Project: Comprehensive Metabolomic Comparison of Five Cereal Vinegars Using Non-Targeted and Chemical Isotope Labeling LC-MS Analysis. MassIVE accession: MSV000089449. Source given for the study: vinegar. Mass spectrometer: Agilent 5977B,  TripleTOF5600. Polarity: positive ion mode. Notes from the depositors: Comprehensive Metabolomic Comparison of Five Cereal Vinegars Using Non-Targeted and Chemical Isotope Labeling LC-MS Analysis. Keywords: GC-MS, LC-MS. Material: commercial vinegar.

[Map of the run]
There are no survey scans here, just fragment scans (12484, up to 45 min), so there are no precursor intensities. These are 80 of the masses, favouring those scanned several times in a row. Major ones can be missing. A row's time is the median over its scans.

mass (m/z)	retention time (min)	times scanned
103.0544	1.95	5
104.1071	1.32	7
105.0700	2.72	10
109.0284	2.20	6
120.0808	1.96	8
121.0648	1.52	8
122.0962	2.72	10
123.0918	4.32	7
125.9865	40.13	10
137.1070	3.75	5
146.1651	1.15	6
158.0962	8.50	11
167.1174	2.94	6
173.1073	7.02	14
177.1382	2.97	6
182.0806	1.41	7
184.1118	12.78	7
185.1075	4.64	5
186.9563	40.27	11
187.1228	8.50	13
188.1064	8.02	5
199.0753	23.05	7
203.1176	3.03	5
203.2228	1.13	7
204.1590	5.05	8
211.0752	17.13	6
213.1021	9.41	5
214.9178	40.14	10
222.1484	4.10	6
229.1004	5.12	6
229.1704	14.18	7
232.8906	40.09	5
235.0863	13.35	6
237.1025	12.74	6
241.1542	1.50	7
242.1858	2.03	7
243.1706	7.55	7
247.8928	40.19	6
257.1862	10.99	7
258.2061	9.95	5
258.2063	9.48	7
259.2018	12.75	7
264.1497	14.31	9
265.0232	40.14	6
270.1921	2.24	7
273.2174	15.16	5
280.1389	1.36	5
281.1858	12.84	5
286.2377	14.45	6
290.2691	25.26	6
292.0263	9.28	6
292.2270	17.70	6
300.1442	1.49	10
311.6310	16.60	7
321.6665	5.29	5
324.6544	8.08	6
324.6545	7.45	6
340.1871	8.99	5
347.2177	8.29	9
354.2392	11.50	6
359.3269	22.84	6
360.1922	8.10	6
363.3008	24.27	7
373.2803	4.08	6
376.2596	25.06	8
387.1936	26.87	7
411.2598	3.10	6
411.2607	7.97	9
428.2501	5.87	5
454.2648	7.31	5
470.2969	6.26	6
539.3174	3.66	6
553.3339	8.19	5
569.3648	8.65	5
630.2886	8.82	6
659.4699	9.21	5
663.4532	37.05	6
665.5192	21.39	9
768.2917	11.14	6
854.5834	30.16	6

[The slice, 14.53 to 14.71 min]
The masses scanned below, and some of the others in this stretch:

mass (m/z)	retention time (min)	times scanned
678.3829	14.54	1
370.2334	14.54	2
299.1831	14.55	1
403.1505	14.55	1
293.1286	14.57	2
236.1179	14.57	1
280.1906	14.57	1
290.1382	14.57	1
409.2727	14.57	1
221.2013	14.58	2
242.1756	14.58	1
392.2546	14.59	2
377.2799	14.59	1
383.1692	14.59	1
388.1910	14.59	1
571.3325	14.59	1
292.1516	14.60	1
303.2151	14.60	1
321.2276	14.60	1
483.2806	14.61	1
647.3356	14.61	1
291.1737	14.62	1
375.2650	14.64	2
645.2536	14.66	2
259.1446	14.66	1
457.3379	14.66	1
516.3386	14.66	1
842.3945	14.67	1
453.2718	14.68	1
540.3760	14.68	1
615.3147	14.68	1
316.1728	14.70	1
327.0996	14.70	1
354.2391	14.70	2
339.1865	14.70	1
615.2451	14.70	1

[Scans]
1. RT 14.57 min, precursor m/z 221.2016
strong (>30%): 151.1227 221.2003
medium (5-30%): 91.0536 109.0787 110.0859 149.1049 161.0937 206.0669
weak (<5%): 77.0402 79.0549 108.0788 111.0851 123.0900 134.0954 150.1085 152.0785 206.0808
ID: Fragments with one fitting formula: 151.1227 C9H15N2+, 79.0549 C6H7+. Ranked ion formulas (unconfirmed): C14H25N2+ 0.20. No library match.

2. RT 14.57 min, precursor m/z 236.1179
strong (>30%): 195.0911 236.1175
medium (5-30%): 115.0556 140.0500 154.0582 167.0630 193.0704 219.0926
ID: Ranked ion formulas (unconfirmed): C15H14N3+ 0.95. If right, neutral C15H13N3, [M+H]+. If C15H14N3+: fragments: 219.0926 C15H11N2+, 195.0911 C13H11N2+, 140.0500 C10H6N+. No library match.

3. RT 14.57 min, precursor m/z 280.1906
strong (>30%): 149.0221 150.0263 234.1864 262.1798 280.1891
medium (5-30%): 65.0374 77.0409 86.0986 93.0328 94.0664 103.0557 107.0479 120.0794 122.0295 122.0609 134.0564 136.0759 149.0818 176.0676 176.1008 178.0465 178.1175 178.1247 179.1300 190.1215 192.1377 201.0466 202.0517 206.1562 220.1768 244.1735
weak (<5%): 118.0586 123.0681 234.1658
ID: Likely formula C16H25NO3 ([M+H]+, ion C16H26NO3+). Estimated probability 0.81.
Peak formulas, by exact mass: 280.1891: C16H26NO3+ precursor; 262.1798: C16H24NO2+ loss of H2O; 234.1864: C15H24NO+ loss of CH2O2; 192.1377: C12H18NO+ loss of C4H8O2; 190.1215: C12H16NO+ loss of C4H10O2; 179.1300: C11H17NO+•; 136.0759: C8H10NO+; 122.0609: C7H8NO+; 93.0328: C6H5O+; 65.0374: C5H5+

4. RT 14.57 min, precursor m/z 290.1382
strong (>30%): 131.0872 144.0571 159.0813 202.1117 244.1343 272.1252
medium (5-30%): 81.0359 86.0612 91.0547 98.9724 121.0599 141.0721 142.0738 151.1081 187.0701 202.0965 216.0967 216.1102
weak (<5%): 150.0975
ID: Likely formula C16H19NO4 ([M+H]+, ion C16H20NO4+).

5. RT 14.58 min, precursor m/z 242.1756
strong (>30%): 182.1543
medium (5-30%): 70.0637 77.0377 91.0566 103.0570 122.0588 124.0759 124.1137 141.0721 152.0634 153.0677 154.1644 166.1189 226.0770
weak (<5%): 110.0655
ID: Best ion formula, uncertain: C13H24NO3+. Estimated probability 0.68.
Peak formulas, by exact mass: 182.1543: C11H20NO+ loss of C2H4O2; 124.0759: C7H10NO+; 77.0377: C6H5+

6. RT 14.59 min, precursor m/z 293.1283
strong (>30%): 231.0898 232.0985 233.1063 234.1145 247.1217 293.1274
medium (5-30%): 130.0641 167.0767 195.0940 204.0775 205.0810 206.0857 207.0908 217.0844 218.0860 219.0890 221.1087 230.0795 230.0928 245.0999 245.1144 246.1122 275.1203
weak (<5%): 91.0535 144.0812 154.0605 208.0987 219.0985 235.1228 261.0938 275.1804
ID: Mass differences fit CH2O2 to 247.1217, C2H4O2 to 233.1063. No formula scored well. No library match.

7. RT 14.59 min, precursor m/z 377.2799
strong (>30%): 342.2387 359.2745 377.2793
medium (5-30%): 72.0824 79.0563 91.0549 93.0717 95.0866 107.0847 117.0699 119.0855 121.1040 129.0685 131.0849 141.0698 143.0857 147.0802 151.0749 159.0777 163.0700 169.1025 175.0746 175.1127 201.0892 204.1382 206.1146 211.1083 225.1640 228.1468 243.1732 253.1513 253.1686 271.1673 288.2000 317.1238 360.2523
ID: Best ion formula, uncertain: C22H37N2O3+.

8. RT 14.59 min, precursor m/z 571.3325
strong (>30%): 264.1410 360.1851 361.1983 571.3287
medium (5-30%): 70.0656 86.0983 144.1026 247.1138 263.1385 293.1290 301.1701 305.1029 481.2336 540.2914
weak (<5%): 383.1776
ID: Fragments with one fitting formula: 144.1026 C7H14NO2+, 70.0656 C4H8N+. Possible markers: 70.0656 (proline immonium). No formula scored well. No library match.

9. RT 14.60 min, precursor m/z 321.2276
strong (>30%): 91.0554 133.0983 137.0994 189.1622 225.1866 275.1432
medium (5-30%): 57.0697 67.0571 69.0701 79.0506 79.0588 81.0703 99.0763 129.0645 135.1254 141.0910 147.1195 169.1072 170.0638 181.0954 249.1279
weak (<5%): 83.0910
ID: Fragments with one fitting formula: 91.0554 C7H7+, 81.0703 C6H9+, 69.0701 C5H9+, 57.0697 C4H9+. Possible markers: 91.0554 (benzyl or tropylium). No formula scored well. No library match.

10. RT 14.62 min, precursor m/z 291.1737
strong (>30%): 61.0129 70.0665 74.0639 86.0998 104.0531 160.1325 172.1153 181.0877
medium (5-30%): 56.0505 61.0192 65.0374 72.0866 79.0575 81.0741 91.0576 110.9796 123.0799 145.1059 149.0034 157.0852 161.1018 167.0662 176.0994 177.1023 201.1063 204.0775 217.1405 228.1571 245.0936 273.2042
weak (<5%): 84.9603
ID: Likely formula C13H26N2O3S ([M+H]+, ion C13H27N2O3S+).

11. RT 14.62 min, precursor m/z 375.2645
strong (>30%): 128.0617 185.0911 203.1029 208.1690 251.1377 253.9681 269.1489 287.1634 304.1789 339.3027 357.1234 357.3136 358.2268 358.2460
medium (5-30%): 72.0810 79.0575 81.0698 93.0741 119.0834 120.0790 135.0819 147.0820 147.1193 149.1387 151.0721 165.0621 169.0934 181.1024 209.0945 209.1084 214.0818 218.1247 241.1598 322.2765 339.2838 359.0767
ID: Fragments with one fitting formula: 149.1387 C5H17N4O+, 81.0698 C6H9+, 72.0810 C4H10N+. No formula scored well. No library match.

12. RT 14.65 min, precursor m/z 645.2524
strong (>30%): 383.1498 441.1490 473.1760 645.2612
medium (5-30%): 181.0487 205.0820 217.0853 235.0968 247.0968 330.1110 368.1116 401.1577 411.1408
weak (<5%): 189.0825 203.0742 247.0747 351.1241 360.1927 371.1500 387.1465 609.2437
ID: Ranked ion formulas (unconfirmed): C37H43O6P2+ 0.20. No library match.

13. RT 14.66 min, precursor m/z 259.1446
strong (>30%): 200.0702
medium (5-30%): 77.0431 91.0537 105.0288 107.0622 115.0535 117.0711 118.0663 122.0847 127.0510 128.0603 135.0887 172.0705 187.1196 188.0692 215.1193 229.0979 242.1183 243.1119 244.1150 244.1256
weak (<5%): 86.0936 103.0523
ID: Mass differences fit NH3 to 242.1183, C3H9N to 200.0702. Ranked ion formulas (unconfirmed): C15H19N2O2+ 0.88. If right, neutral C15H18N2O2, [M+H]+. If C15H19N2O2+: fragment formulas: 243.1119 C14H15N2O2+, 242.1183 C15H16NO2+, 229.0979 C13H13N2O2+, 215.1193 C13H15N2O+, 200.0702 C12H10NO2+, 188.0692 C11H10NO2+, 127.0510 C5H7N2O2+, 118.0663 C8H8N+, 117.0711 C9H9+, 115.0535 C9H7+, 91.0537 C7H7+. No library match.

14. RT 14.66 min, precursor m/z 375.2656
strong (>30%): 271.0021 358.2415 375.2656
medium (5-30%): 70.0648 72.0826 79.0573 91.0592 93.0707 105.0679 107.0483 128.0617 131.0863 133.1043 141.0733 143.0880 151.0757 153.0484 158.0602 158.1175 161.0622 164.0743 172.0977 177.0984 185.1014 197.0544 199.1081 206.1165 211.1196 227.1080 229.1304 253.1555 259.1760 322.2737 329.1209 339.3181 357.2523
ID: Best ion formula, uncertain: C22H35N2O3+.

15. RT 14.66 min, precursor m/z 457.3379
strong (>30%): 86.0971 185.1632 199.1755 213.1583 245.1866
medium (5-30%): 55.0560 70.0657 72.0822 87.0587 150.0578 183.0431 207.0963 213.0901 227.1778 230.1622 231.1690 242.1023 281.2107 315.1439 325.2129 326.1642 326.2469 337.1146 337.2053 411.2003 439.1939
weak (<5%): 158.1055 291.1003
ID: Likely formula C23H44N4O5 ([M+H]+, ion C23H45N4O5+). Estimated probability 0.95.
Peak formulas, by exact mass: 326.2469: C22H32NO+; 325.2129: C17H29N2O4+; 281.2107: C17H29O3+; 245.1866: C12H25N2O3+; 242.1023: C11H16NO5+; 231.1690: C11H23N2O3+; 227.1778: C17H23+; 213.1583: C11H21N2O2+; 213.0901: C14H13O2+; 207.0963: C7H15N2O5+; 183.0431: C12H7O2+; 86.0971: C5H12N+; 70.0657: C4H8N+

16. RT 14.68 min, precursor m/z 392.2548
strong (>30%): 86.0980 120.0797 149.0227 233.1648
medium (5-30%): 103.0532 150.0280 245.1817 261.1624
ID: Tentatively Phe-Leu-Ile, CCC(C)C(NC(=O)C(CC(C)C)NC(=O)C(N)Cc1ccccc1)C(=O)O or a related isomer (C21H33N3O4, [M+H]+). Estimated probability 0.52. Likely class: Polypeptides.
Peak formulas, by exact mass: 261.1624: C20H21+; 233.1648: C14H21N2O+; 149.0227: C8H5O3+; 120.0797: C8H10N+; 103.0532: C8H7+

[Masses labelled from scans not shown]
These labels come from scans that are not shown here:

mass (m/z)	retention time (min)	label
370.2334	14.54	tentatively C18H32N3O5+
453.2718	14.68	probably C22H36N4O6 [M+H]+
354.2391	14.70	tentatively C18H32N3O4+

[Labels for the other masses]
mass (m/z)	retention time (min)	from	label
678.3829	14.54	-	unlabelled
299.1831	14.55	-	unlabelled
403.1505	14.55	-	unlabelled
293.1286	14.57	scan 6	unlabelled
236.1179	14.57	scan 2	unlabelled
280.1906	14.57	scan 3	probably C16H25NO3 [M+H]+
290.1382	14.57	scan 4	probably C16H19NO4 [M+H]+
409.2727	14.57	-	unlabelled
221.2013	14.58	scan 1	unlabelled
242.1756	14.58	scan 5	tentatively C13H24NO3+
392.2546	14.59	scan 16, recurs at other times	tentatively Phe-Leu-Ile or an isomer, C21H33N3O4 [M+H]+ (perhaps background, or a peak's tail)
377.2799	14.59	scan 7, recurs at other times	tentatively C22H37N2O3+ (perhaps background, or a peak's tail)
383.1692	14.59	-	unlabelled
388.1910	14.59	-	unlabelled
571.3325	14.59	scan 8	unlabelled
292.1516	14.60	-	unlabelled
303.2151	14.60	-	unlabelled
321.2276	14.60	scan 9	unlabelled
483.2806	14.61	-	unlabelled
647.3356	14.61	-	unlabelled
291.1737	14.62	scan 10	probably C13H26N2O3S [M+H]+
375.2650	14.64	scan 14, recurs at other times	tentatively C22H35N2O3+ (perhaps background, or a peak's tail)
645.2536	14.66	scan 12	unlabelled
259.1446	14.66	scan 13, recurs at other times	unlabelled (perhaps background, or a peak's tail)
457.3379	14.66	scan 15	probably C23H44N4O5 [M+H]+
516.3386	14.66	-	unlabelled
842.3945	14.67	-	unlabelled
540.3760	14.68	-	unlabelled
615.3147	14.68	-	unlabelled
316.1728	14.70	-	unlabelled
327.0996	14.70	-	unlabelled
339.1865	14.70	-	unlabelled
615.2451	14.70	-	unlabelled